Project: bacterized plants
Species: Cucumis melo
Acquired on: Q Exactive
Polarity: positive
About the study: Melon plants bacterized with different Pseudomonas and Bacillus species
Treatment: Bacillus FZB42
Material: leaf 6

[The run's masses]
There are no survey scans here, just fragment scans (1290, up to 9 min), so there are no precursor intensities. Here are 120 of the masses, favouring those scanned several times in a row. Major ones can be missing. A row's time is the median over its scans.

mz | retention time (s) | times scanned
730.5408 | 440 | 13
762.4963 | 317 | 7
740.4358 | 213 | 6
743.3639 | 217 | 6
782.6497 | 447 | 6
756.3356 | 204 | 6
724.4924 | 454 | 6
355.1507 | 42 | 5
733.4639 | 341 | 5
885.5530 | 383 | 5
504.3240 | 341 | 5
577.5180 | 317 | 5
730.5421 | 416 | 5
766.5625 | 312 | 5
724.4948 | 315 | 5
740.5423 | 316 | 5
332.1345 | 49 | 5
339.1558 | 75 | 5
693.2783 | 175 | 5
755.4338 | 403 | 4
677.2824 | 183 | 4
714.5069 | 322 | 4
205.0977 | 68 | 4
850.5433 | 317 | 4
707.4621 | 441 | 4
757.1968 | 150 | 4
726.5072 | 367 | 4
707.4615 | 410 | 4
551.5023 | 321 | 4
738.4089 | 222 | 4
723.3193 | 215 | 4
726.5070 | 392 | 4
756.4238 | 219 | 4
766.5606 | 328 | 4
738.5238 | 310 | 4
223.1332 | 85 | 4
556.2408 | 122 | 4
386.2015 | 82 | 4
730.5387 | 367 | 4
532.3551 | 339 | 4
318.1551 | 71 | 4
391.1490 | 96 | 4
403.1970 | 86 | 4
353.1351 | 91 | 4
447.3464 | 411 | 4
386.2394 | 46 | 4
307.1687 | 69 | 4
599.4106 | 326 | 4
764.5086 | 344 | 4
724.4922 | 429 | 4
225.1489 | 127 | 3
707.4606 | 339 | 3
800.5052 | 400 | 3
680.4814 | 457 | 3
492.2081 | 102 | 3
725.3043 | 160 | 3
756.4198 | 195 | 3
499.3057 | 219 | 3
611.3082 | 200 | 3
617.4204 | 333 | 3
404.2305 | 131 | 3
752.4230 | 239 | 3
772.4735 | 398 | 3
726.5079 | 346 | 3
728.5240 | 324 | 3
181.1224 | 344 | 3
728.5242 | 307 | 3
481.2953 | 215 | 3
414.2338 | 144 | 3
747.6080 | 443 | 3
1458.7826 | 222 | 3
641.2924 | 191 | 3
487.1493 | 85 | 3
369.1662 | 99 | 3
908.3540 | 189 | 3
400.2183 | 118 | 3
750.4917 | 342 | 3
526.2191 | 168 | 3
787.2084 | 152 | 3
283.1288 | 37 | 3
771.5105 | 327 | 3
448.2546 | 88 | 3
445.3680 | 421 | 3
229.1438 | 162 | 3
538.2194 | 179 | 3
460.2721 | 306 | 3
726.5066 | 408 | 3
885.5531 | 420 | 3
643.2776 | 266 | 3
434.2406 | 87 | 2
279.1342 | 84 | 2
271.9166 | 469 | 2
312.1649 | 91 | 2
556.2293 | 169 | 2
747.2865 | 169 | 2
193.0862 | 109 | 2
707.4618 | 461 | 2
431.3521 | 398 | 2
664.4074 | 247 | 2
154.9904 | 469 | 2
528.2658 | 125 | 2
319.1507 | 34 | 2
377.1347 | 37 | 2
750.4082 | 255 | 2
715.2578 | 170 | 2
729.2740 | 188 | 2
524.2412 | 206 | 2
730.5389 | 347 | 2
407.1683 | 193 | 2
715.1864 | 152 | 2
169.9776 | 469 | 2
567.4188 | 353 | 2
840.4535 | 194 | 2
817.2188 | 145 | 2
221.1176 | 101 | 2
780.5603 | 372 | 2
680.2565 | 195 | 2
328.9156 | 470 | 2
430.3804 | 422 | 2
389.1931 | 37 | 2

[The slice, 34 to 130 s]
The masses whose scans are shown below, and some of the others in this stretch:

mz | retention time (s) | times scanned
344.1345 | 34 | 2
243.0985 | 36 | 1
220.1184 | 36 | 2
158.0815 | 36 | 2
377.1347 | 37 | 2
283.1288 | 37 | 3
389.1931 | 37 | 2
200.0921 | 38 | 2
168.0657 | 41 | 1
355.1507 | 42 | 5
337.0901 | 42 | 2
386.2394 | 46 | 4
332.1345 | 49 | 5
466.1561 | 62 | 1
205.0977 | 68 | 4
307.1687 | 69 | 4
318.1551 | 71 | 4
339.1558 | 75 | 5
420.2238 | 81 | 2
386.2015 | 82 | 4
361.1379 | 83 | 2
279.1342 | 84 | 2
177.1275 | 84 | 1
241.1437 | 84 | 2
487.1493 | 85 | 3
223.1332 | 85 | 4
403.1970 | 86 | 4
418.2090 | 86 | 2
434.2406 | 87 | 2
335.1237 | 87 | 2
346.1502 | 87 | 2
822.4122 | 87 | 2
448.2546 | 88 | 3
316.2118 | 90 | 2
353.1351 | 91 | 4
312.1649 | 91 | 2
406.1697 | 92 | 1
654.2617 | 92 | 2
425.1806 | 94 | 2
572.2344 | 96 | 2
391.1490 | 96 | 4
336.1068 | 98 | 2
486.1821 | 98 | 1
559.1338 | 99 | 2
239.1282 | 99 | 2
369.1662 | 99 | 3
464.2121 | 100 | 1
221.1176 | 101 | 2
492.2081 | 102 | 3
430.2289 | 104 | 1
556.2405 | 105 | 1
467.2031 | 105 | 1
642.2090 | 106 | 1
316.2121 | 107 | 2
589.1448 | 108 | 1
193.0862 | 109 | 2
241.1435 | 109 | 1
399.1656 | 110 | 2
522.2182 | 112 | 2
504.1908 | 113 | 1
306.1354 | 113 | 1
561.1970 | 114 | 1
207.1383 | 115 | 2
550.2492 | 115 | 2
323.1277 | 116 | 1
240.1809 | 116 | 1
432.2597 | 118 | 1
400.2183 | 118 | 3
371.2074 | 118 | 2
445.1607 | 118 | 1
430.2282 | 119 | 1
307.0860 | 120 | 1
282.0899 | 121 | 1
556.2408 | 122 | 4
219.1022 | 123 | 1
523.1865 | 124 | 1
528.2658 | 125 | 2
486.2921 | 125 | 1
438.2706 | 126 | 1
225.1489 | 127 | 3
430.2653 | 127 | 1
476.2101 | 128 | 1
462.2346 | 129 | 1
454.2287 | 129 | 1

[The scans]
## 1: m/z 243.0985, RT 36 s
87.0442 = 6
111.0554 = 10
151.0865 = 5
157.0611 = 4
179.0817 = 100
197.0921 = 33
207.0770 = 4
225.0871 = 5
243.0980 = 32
Likely formula C10H14N2O5 ([M+H]+, ion C10H15N2O5+). (p = 0.81).
Peaks: 87.0442 = C4H7O2+; 111.0554 = C5H7N2O+; 151.0865 = C8H11N2O+ (C2H4O4 lost); 157.0611 = C6H9N2O3+ (C4H6O2 lost); 179.0817 = C9H11N2O2+ (CH2O2 + H2O lost); 197.0921 = C9H13N2O3+ (CH2O2 lost); 225.0871 = C10H13N2O4+ (H2O lost); 243.0980 = C10H15N2O5+ (precursor)

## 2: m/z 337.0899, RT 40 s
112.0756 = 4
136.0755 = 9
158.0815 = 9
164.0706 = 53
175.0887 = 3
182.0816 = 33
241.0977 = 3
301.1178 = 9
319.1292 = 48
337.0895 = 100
The ion is C14H18NaO8+. This ion alone may not settle the call. Much of the strong signal is not assigned to this ion.

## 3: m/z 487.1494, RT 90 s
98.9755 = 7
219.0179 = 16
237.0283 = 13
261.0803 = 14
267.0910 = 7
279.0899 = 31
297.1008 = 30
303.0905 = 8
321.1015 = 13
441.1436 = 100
Precursor loses CH2O2 to 441.1436. Formula candidates: C19H27N4O9S+ 0.19.

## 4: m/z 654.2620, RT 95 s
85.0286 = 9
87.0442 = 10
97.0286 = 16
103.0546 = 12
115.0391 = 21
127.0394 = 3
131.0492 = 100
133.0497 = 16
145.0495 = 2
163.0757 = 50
Likely formula C27H40O17 ([M+NH4]+, ion C27H44NO17+). (p = 0.99). Class: Fatty Acyls.
Peaks: 85.0286 = C4H5O2+; 87.0442 = C4H7O2+; 97.0286 = C5H5O2+; 103.0546 = C8H7+; 115.0391 = C5H7O3+; 131.0492 = C9H7O+; 133.0497 = C5H9O4+; 163.0757 = C10H11O2+
Possible structures for C27H40O17 [M+NH4]+ (probability): COc1cc(C=CCOC2OC(COC3OCC(O)(CO)C3O)C(O)C(O)C2O)ccc1OC1OC(CO)C(O)C(O)C1O (in silico) 0.05; COc1cc(C=CCOC2OC(CO)C(O)C(O)C2O)ccc1OC1OC(CO)C(O)C(OC2OCC(O)(CO)C2O)C1O (in silico) 0.04; COc1cc(C=CCOC2OC(CO)C(O)C(O)C2O)ccc1OC1OC(COC2OCC(O)(CO)C2O)C(O)C(O)C1O (in silico) 0.03; COc1cc(C=CCOC2OC(CO)C(O)C(O)C2O)ccc1OC1OC(CO)C(O)C(O)C1OC1OCC(O)(CO)C1O (in silico) 0.03; other 0.85

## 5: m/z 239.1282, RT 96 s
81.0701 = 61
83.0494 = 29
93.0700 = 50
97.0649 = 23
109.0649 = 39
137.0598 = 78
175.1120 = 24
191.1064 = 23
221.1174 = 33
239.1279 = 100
The ion is C13H19O4+. (p = 1.00).
Peaks: 81.0701 = C6H9+; 83.0494 = C5H7O+; 93.0700 = C7H9+; 97.0649 = C6H9O+; 109.0649 = C7H9O+; 137.0598 = C8H9O2+; 175.1120 = C12H15O+ (CH2O2 + H2O lost); 191.1064 = C12H15O2+ (CH4O2 lost); 221.1174 = C13H17O3+ (H2O lost); 239.1279 = C13H19O4+ (precursor)

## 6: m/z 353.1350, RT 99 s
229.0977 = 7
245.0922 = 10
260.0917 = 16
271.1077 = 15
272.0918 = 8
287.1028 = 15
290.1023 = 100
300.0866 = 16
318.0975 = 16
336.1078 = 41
The ion is C16H21N2O7+. (p = 0.99).
Peaks: 229.0977 = C13H13N2O2+; 245.0922 = C13H13N2O3+; 260.0917 = C14H14NO4+ (C2H7NO3 lost); 271.1077 = C15H15N2O3+; 272.0918 = C15H14NO4+; 287.1028 = C15H15N2O4+; 290.1023 = C15H16NO5+ (CH5NO2 lost); 300.0866 = C16H14NO5+ (2 H2O + NH3 lost); 318.0975 = C16H16NO6+ (H2O + NH3 lost); 336.1078 = C16H18NO7+ (NH3 lost)

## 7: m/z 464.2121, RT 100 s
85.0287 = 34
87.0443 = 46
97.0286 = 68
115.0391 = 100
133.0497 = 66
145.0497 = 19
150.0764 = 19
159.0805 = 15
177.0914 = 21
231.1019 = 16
Likely formula C20H30O11 ([M+NH4]+, ion C20H34NO11+). (p = 1.00).
Peaks: 85.0287 = C4H5O2+; 87.0443 = C4H7O2+; 97.0286 = C5H5O2+; 115.0391 = C5H7O3+; 133.0497 = C5H9O4+; 145.0497 = C6H9O4+; 150.0764 = C5H12NO4+; 159.0805 = C11H11O+; 177.0914 = C11H13O2+; 231.1019 = C14H15O3+
Possible structures for C20H30O11 [M+NH4]+ (probability): OCC1(O)COC(OCC2OC(OCCCc3ccc(O)cc3)C(O)C(O)C2O)C1O (in silico) 0.12; other 0.88

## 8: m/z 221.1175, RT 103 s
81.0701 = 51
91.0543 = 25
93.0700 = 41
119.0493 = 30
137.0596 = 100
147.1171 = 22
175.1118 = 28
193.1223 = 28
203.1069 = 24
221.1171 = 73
The ion is C13H17O3+. (p = 1.00).
Peaks: 81.0701 = C6H9+; 91.0543 = C7H7+; 93.0700 = C7H9+; 119.0493 = C8H7O+; 137.0596 = C8H9O2+ (C5H8O lost); 147.1171 = C11H15+ (C2H2O3 lost); 175.1118 = C12H15O+ (CH2O2 lost); 193.1223 = C12H17O2+ (CO lost); 203.1069 = C13H15O2+ (H2O lost); 221.1171 = C13H17O3+ (precursor)

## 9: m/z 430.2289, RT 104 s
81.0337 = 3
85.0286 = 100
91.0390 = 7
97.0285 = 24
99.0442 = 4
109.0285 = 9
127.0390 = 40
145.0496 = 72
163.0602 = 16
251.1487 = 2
Likely formula C17H32O11 ([M+NH4]+, ion C17H36NO11+). (p = 0.93). Class: Fatty Acyls.
Peaks: 85.0286 = C4H5O2+; 91.0390 = C3H7O3+; 97.0285 = C5H5O2+; 109.0285 = C6H5O2+; 127.0390 = C6H7O3+; 145.0496 = C6H9O4+; 163.0602 = C6H11O5+
Possible structures for C17H32O11 [M+NH4]+ (probability): CCCCCOC1OC(CO)C(OC2OC(CO)C(O)C(O)C2O)C(O)C1O 0.07; CCCC(C)OC1OC(COC2OC(CO)C(O)C(O)C2O)C(O)C(O)C1O 0.04; Isopentyl gentiobioside, CC(C)CCOC1OC(COC2OC(CO)C(O)C(O)C2O)C(O)C(O)C1O 0.03; other 0.86

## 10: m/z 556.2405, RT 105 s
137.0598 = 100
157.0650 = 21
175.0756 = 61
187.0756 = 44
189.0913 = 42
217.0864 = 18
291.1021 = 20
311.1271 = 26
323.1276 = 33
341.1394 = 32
[M+NH4]+ of C26H34O12; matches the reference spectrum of COc1cc(C(O)C2COC(c3ccc(OC4OC(CO)C(O)C(O)C4O)c(OC)c3)C2CO)ccc1O. Isomers are not excluded. (Lignan glycosides).
Peaks: 137.0598 = C8H9O2+; 157.0650 = C11H9O+; 175.0756 = C11H11O2+; 187.0756 = C12H11O2+; 189.0913 = C12H13O2+; 217.0864 = C13H13O3+; 291.1021 = C19H15O3+

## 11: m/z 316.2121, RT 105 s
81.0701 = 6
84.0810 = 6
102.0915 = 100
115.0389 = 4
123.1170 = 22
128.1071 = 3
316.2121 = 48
Likely formula C16H29NO5 ([M+H]+, ion C16H30NO5+). (p = 0.91). Class: Fatty Acyls.
Peaks: 81.0701 = C6H9+; 84.0810 = C5H10N+; 102.0915 = C5H12NO+; 123.1170 = C9H15+; 316.2121 = C16H30NO5+ (precursor)
Possible structures for C16H29NO5 [M+H]+ (probability): COC(=O)CCC(=O)OCCN1C(C)(C)CC(O)CC1(C)C 0.11; CC1(C)CC(OC(=O)CCCC(=O)O)CC(C)(C)N1CCO (in silico) 0.03; COC(=O)CCC(=O)OC1CC(C)(C)N(CCO)C(C)(C)C1 (in silico) 0.03; other 0.83

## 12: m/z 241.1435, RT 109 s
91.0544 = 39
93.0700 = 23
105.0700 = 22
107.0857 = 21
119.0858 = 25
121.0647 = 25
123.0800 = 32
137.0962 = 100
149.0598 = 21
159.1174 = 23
Likely formula C13H20O4 ([M+H]+, ion C13H21O4+). (p = 0.94).
Peaks: 91.0544 = C7H7+; 93.0700 = C7H9+; 105.0700 = C8H9+; 107.0857 = C8H11+; 119.0858 = C9H11+; 121.0647 = C8H9O+; 123.0800 = C8H11O+; 137.0962 = C9H13O+; 159.1174 = C12H15+

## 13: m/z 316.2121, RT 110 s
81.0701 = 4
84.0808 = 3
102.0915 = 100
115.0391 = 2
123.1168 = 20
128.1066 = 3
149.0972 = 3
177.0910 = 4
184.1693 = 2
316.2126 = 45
Likely formula C16H29NO5 ([M+H]+, ion C16H30NO5+). (p = 0.90).
Peaks: 81.0701 = C6H9+; 102.0915 = C5H12NO+; 123.1168 = C9H15+; 316.2126 = C16H30NO5+ (precursor)
Possible structures for C16H29NO5 [M+H]+ (probability): COC(=O)CCC(=O)OCCN1C(C)(C)CC(O)CC1(C)C 0.11; CC1(C)CC(OC(=O)CCCC(=O)O)CC(C)(C)N1CCO (in silico) 0.03; COC(=O)CCC(=O)OC1CC(C)(C)N(CCO)C(C)(C)C1 (in silico) 0.03; other 0.83

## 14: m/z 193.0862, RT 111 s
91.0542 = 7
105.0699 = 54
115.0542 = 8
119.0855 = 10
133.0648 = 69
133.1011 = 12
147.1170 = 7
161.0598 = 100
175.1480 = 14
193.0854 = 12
The ion is C11H13O3+. (p = 1.00).
Peaks: 91.0542 = C7H7+; 105.0699 = C8H9+ (C3H4O3 lost); 115.0542 = C9H7+ (C2H6O3 lost); 119.0855 = C9H11+ (C2H2O3 lost); 133.0648 = C9H9O+ (C2H4O2 lost); 161.0598 = C10H9O2+ (CH4O lost); 193.0854 = C11H13O3+ (precursor)

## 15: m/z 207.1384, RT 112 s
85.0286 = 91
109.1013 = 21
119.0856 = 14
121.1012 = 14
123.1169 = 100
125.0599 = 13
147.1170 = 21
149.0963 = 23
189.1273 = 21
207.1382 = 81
The ion is C13H19O2+. (p = 1.00).
Peaks: 85.0286 = C4H5O2+; 109.1013 = C8H13+ (C5H6O2 lost); 119.0856 = C9H11+ (C4H8O2 lost); 121.1012 = C9H13+ (C4H6O2 lost); 123.1169 = C9H15+ (C4H4O2 lost); 125.0599 = C7H9O2+ (C6H10 lost); 147.1170 = C11H15+ (C2H4O2 lost); 149.0963 = C10H13O+ (C3H6O lost); 189.1273 = C13H17O+ (H2O lost); 207.1382 = C13H19O2+ (precursor)

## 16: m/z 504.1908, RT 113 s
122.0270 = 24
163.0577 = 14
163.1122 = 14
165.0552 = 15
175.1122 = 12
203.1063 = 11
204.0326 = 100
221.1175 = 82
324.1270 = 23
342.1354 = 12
Precursor loses C6H12O6 to 324.1270. Fragments with one fitting formula: 163.1122 C11H15O+. Formula candidates: C22H34NO10S+ 0.36.

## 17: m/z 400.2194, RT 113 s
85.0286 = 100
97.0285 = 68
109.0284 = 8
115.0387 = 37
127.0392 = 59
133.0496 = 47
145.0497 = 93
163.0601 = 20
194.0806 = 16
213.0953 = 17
Likely formula C16H30O10 ([M+NH4]+, ion C16H34NO10+). (p = 0.99). Class: Fatty Acyls.
Peaks: 85.0286 = C4H5O2+; 97.0285 = C5H5O2+; 109.0284 = C6H5O2+; 115.0387 = C5H7O3+; 127.0392 = C6H7O3+; 133.0496 = C5H9O4+; 145.0497 = C6H9O4+; 163.0601 = C6H11O5+; 194.0806 = C10H12NO3+
Possible structures for C16H30O10 [M+NH4]+ (probability): CC(C)CCOC1OC(COC2OCC(O)C(O)C2O)C(O)C(O)C1O 0.13; CCCCCOC1OC(COC2OCC(O)C(O)C2O)C(O)C(O)C1O (in silico) 0.07; other 0.80

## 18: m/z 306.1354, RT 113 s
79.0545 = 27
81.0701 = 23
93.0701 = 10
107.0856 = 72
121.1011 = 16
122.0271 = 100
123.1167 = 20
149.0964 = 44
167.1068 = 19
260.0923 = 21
Likely formula C13H23NO5S ([M+H]+, ion C13H24NO5S+). (p = 0.75).
Peaks: 79.0545 = C6H7+; 81.0701 = C6H9+; 93.0701 = C7H9+; 107.0856 = C8H11+; 121.1011 = C9H13+; 122.0271 = C3H8NO2S+; 123.1167 = C9H15+; 149.0964 = C10H13O+; 167.1068 = C10H15O2+

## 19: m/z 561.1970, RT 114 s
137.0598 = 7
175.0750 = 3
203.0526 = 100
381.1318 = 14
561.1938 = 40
[M+Na]+ of C26H34O12; probably Tanegoside (Not validated), COc1cc(C2OCC(C(OC3OC(CO)C(O)C(O)C3O)c3ccc(O)c(OC)c3)C2CO)ccc1O or a near isomer. (p = 0.86).
Peaks: 137.0598 = C8H9O2+; 203.0526 = C6H12NaO6+; 381.1318 = C20H22NaO6+; 561.1938 = C26H34NaO12+ (precursor)
Possible structures for C26H34O12 [M+Na]+ (probability): Tanegoside (Not validated), COc1cc(C2OCC(C(OC3OC(CO)C(O)C(O)C3O)c3ccc(O)c(OC)c3)C2CO)ccc1O 0.18; other 0.82

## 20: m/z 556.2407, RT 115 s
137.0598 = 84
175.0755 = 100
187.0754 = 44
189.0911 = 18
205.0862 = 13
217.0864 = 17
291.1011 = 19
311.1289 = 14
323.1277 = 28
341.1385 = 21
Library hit: C1(CO)C(c2ccc(OC3OC(CO)C(O)C(O)C3O)c(OC)c2)OCC1C(O)c1ccc(O)c(OC)c1; C26H34O12; [M+NH4]+. A positional isomer or stereoisomer could give the same spectrum. (Lignans, neolignans and related compounds > Lignan glycosides).
Peaks: 137.0598 = C8H9O2+; 175.0755 = C11H11O2+; 187.0754 = C12H11O2+; 189.0911 = C12H13O2+; 205.0862 = C12H13O3+; 217.0864 = C13H13O3+; 291.1011 = C19H15O3+

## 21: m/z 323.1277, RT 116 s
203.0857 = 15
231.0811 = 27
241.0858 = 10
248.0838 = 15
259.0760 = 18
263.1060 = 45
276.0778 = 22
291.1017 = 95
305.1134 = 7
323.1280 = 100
The ion is C20H19O4+. (p = 1.00).
Peaks: 203.0857 = C16H11+; 231.0811 = C17H11O+ (C3H8O3 lost); 241.0858 = C15H13O3+ (C5H6O lost); 248.0838 = C17H12O2+•; 259.0760 = C18H11O2+; 263.1060 = C18H15O2+ (C2H4O2 lost); 276.0778 = C18H12O3+•; 291.1017 = C19H15O3+ (CH4O lost); 323.1280 = C20H19O4+ (precursor)

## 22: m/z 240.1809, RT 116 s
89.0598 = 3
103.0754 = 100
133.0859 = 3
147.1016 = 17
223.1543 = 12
Tetraglyme, COCCOCCOCCOCCOC; C10H22O5, [M+NH4]+. No standard was run. (p = 0.97).
Peaks: 103.0754 = C5H11O2+ (*CCOCCOC); 147.1016 = C7H15O3+ (*CCOCCOCCOC); 223.1543 = C10H23O5+ (NH3 lost)
Possible structures for C10H22O5 [M+NH4]+ (probability): Tetraglyme, COCCOCCOCCOCCOC 0.97; other 0.03

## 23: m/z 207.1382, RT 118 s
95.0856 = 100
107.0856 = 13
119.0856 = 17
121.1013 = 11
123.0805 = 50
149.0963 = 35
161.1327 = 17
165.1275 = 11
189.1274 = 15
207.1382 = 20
The ion is C13H19O2+. (p = 1.00).
Peaks: 95.0856 = C7H11+; 107.0856 = C8H11+; 119.0856 = C9H11+ (C4H8O2 lost); 121.1013 = C9H13+ (C4H6O2 lost); 123.0805 = C8H11O+ (C5H8O lost); 149.0963 = C10H13O+ (C3H6O lost); 161.1327 = C12H17+ (CH2O2 lost); 165.1275 = C11H17O+ (C2H2O lost); 189.1274 = C13H17O+ (H2O lost); 207.1382 = C13H19O2+ (precursor)

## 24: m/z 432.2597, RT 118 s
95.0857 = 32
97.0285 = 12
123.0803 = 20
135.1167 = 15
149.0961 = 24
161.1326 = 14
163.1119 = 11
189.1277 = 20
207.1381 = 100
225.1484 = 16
Likely formula C21H34O8 ([M+NH4]+, ion C21H38NO8+). (p = 0.93).
Peaks: 95.0857 = C7H11+; 97.0285 = C5H5O2+; 123.0803 = C8H11O+; 135.1167 = C10H15+; 149.0961 = C10H13O+; 161.1326 = C12H17+; 163.1119 = C11H15O+; 189.1277 = C13H17O+; 207.1381 = C13H19O2+; 225.1484 = C13H21O3+

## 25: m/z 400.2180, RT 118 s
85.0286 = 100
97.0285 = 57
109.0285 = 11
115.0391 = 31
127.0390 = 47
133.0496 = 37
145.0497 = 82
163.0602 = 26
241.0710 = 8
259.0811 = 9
Likely formula C16H30O10 ([M+NH4]+, ion C16H34NO10+). (p = 1.00). Class: Fatty Acyls.
Peaks: 85.0286 = C4H5O2+; 97.0285 = C5H5O2+; 109.0285 = C6H5O2+; 115.0391 = C5H7O3+; 127.0390 = C6H7O3+; 133.0496 = C5H9O4+; 145.0497 = C6H9O4+; 163.0602 = C6H11O5+
Possible structures for C16H30O10 [M+NH4]+ (probability): CC(C)CCOC1OC(COC2OCC(O)C(O)C2O)C(O)C(O)C1O 0.13; CCCCCOC1OC(COC2OCC(O)C(O)C2O)C(O)C(O)C1O (in silico) 0.07; other 0.80

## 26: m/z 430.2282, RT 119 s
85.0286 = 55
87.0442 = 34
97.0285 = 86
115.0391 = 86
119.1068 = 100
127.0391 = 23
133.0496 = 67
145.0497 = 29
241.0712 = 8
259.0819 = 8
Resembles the [M+NH4]+ spectrum of 3-Hexenylvicianoside (CCC=CCCOC1OC(COC2OCC(O)C(O)C2O)C(O)C(O)C1O, m/z 412.2177); the precursor differs by +H2O. Ion formula C17H36NO11+. The link is tentative.
Peaks: 85.0286 = C4H5O2+; 87.0442 = C4H7O2+; 97.0285 = C5H5O2+; 115.0391 = C5H7O3+; 119.1068 = C6H15O2+; 127.0391 = C6H7O3+; 133.0496 = C5H9O4+; 145.0497 = C6H9O4+

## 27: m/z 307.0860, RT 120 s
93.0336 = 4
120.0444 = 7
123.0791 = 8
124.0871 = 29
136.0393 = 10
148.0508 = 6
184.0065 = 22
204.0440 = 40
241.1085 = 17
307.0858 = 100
Likely Cc1cc(C)nc(NS(=O)(=O)c2ccc(NC=O)cc2)n1 (C13H14N4O3S, [M+H]+). (p = 0.73). Class: Benzene and substituted derivatives.
Peaks: 93.0336 = C6H5O+; 120.0444 = C7H6NO+ (*c1ccc(NC=O)cc1); 123.0791 = C6H9N3+•; 124.0871 = C6H10N3+ (*Nc1nc(C)cc(C)n1); 136.0393 = C7H6NO2+; 148.0508 = C7H6N3O+; 184.0065 = C7H6NO3S+ (*S(=O)(=O)c1ccc(NC=O)cc1); 204.0440 = C6H10N3O3S+; 241.1085 = C13H13N4O+ (H2O2S lost); 307.0858 = C13H15N4O3S+ (precursor)
Possible structures for C13H14N4O3S [M+H]+ (probability): Cc1cc(C)nc(NS(=O)(=O)c2ccc(NC=O)cc2)n1 0.73; other 0.27

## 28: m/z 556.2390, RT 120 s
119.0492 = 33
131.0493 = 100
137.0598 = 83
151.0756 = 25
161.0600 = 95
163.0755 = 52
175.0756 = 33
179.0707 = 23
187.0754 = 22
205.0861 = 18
Tentatively COc1cc(C(OC2OC(CO)C(O)C(O)C2O)C(CO)Oc2ccc(C=CCO)cc2OC)ccc1O or a related isomer (C26H34O12, [M+NH4]+). (p = 0.53).
Peaks: 119.0492 = C8H7O+; 131.0493 = C9H7O+; 137.0598 = C8H9O2+; 151.0756 = C9H11O2+; 161.0600 = C10H9O2+; 163.0755 = C10H11O2+; 175.0756 = C11H11O2+; 179.0707 = C10H11O3+; 187.0754 = C12H11O2+; 205.0861 = C12H13O3+

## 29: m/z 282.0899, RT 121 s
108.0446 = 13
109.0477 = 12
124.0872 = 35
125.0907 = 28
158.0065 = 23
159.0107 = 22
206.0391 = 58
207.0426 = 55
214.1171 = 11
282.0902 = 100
Fragments with one fitting formula: 124.0872 C6H10N3+, 108.0446 C6H6NO+.

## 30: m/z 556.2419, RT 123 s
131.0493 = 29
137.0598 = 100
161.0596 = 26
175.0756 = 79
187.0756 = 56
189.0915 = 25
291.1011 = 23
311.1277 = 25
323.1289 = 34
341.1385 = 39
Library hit: COc1cc(C(O)C2COC(c3ccc(OC4OC(CO)C(O)C(O)C4O)c(OC)c3)C2CO)ccc1O; C26H34O12; [M+NH4]+. Ambiguous: olivil 4-O-glucopyranoside (COc1cc(CC2(O)COC(c3ccc(OC4OC(CO)C(O)C(O)C4O)c(OC)c3)C2CO)ccc1O) fits too. Belongs to Lignans, neolignans and related compounds / Lignan glycosides.
Peaks: 137.0598 = C8H9O2+; 175.0756 = C11H11O2+; 187.0756 = C12H11O2+; 189.0915 = C12H13O2+; 291.1011 = C19H15O3+

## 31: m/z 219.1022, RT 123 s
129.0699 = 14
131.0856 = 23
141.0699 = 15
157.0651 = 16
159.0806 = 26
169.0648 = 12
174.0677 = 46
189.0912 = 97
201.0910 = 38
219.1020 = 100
The ion is C13H15O3+. (p = 1.00).
Peaks: 129.0699 = C10H9+ (C3H6O3 lost); 131.0856 = C10H11+ (C3H4O3 lost); 141.0699 = C11H9+ (C2H6O3 lost); 157.0651 = C11H9O+ (C2H6O2 lost); 159.0806 = C11H11O+ (C2H4O2 lost); 169.0648 = C12H9O+; 174.0677 = C11H10O2+•; 189.0912 = C12H13O2+ (CH2O lost); 201.0910 = C13H13O2+ (H2O lost); 219.1020 = C13H15O3+ (precursor)

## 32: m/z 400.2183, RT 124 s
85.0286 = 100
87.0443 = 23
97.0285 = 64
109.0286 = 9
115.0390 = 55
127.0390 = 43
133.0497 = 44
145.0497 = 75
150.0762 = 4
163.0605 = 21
Likely formula C16H30O10 ([M+NH4]+, ion C16H34NO10+). (p = 1.00).
Peaks: 85.0286 = C4H5O2+; 87.0443 = C4H7O2+; 97.0285 = C5H5O2+; 109.0286 = C6H5O2+; 115.0390 = C5H7O3+; 127.0390 = C6H7O3+; 133.0497 = C5H9O4+; 145.0497 = C6H9O4+; 150.0762 = C5H12NO4+; 163.0605 = C6H11O5+
Possible structures for C16H30O10 [M+NH4]+ (probability): CC(C)CCOC1OC(COC2OCC(O)C(O)C2O)C(O)C(O)C1O 0.13; CCCCCOC1OC(COC2OCC(O)C(O)C2O)C(O)C(O)C1O (in silico) 0.07; other 0.80

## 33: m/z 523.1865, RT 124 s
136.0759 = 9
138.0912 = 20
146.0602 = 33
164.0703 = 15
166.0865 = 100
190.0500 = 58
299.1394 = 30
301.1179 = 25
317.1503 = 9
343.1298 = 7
Fragments with one fitting formula: 138.0912 C8H12NO+, 136.0759 C8H10NO+. Formula candidates: C31H27N2O6+ 0.32.

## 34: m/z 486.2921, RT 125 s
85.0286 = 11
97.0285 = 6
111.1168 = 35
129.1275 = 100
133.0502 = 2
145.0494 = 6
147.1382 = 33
Likely formula C21H40O11 ([M+NH4]+, ion C21H44NO11+). (p = 0.89).
Peaks: 85.0286 = C4H5O2+; 97.0285 = C5H5O2+; 111.1168 = C8H15+; 129.1275 = C8H17O+; 145.0494 = C6H9O4+; 147.1382 = C8H19O2+

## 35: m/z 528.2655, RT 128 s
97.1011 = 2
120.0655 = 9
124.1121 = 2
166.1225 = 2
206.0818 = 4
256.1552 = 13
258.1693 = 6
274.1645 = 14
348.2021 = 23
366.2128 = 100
Likely formula C22H41NO13 ([M+H]+, ion C22H42NO13+). (p = 0.85).
Peaks: 120.0655 = C4H10NO3+; 206.0818 = C11H12NO3+; 256.1552 = C13H22NO4+; 258.1693 = C13H24NO4+; 274.1645 = C13H24NO5+; 348.2021 = C16H30NO7+; 366.2128 = C16H32NO8+

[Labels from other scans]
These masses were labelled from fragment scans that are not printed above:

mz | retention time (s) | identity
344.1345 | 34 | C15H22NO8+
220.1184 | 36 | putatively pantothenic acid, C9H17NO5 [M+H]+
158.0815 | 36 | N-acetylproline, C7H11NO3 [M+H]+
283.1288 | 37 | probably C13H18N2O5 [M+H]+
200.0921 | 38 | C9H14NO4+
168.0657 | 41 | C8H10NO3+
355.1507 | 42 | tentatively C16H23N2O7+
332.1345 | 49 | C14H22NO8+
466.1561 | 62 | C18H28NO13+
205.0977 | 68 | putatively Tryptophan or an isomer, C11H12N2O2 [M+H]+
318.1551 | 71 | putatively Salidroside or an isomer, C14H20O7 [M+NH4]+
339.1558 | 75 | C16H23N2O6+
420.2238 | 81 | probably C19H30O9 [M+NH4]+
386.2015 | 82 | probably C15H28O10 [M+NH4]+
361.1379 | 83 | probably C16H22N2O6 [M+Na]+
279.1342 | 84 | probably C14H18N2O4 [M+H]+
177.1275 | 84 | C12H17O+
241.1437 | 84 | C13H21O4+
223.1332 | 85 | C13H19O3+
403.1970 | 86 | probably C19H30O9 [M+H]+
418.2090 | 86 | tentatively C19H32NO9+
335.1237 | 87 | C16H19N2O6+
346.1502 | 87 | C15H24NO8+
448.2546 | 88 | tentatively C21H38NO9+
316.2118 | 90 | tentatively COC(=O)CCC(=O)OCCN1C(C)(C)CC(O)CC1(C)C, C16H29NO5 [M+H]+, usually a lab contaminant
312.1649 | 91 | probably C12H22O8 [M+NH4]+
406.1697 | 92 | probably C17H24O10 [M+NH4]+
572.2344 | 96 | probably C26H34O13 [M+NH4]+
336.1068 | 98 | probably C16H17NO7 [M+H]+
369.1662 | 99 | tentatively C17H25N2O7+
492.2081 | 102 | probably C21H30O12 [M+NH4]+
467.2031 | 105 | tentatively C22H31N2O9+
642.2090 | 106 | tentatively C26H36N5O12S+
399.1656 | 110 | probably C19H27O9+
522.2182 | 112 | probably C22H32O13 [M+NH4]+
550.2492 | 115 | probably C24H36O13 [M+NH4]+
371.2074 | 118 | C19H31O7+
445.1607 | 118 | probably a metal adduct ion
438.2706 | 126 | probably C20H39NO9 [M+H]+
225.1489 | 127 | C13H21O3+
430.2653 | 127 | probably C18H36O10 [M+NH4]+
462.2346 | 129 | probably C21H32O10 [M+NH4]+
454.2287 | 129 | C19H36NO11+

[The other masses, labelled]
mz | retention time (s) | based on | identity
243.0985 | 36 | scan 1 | probably C10H14N2O5 [M+H]+
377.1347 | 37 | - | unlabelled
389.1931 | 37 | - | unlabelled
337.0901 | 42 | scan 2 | probably C14H18NaO8+ (the spectrum may be mixed)
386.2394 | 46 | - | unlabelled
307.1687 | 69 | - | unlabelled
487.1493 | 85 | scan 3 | unlabelled
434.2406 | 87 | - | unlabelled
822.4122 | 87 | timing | probably [2M+NH4]+ of the molecule that gives 403.1970 (C19H30O9)
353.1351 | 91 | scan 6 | C16H21N2O7+
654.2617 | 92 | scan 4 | probably C27H40O17 [M+NH4]+
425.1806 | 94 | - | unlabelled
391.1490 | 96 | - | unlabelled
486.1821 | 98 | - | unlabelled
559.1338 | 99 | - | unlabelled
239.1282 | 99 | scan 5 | C13H19O4+
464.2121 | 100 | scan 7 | probably C20H30O11 [M+NH4]+
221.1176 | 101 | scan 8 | C13H17O3+
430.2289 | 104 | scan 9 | probably C17H32O11 [M+NH4]+
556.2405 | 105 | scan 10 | putatively COc1cc(C(O)C2COC(c3ccc(OC4OC(CO)C(O)C(O)C4O)c(OC)c3)C2CO)ccc1O or an isomer, C26H34O12 [M+NH4]+
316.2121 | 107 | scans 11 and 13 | probably C16H29NO5 [M+H]+
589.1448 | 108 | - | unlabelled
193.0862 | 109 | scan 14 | C11H13O3+
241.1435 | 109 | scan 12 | probably C13H20O4 [M+H]+
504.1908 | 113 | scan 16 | unlabelled
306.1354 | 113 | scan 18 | probably C13H23NO5S [M+H]+
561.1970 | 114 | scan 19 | likely Tanegoside (Not validated) or an isomer, C26H34O12 [M+Na]+
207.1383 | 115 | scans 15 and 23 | C13H19O2+
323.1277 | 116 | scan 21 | C20H19O4+
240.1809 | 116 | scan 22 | Tetraglyme, C10H22O5 [M+NH4]+, usually a lab contaminant
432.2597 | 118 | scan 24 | probably C21H34O8 [M+NH4]+
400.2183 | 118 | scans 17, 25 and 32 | probably C16H30O10 [M+NH4]+
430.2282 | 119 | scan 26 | C17H36NO11+
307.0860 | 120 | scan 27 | likely Cc1cc(C)nc(NS(=O)(=O)c2ccc(NC=O)cc2)n1, C13H14N4O3S [M+H]+
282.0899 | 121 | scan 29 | unlabelled
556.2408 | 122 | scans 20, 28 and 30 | putatively COc1cc(C(O)C2COC(c3ccc(OC4OC(CO)C(O)C(O)C4O)c(OC)c3)C2CO)ccc1O or an isomer, C26H34O12 [M+NH4]+
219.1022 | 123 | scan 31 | C13H15O3+
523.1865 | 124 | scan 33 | unlabelled
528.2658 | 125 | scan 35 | probably C22H41NO13 [M+H]+
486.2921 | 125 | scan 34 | probably C21H40O11 [M+NH4]+
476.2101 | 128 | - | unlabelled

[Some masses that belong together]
- At 86 s, 2 masses probably come from one molecule, C19H30O9: 403.1970 [M+H]+ and 822.4122 [2M+NH4]+.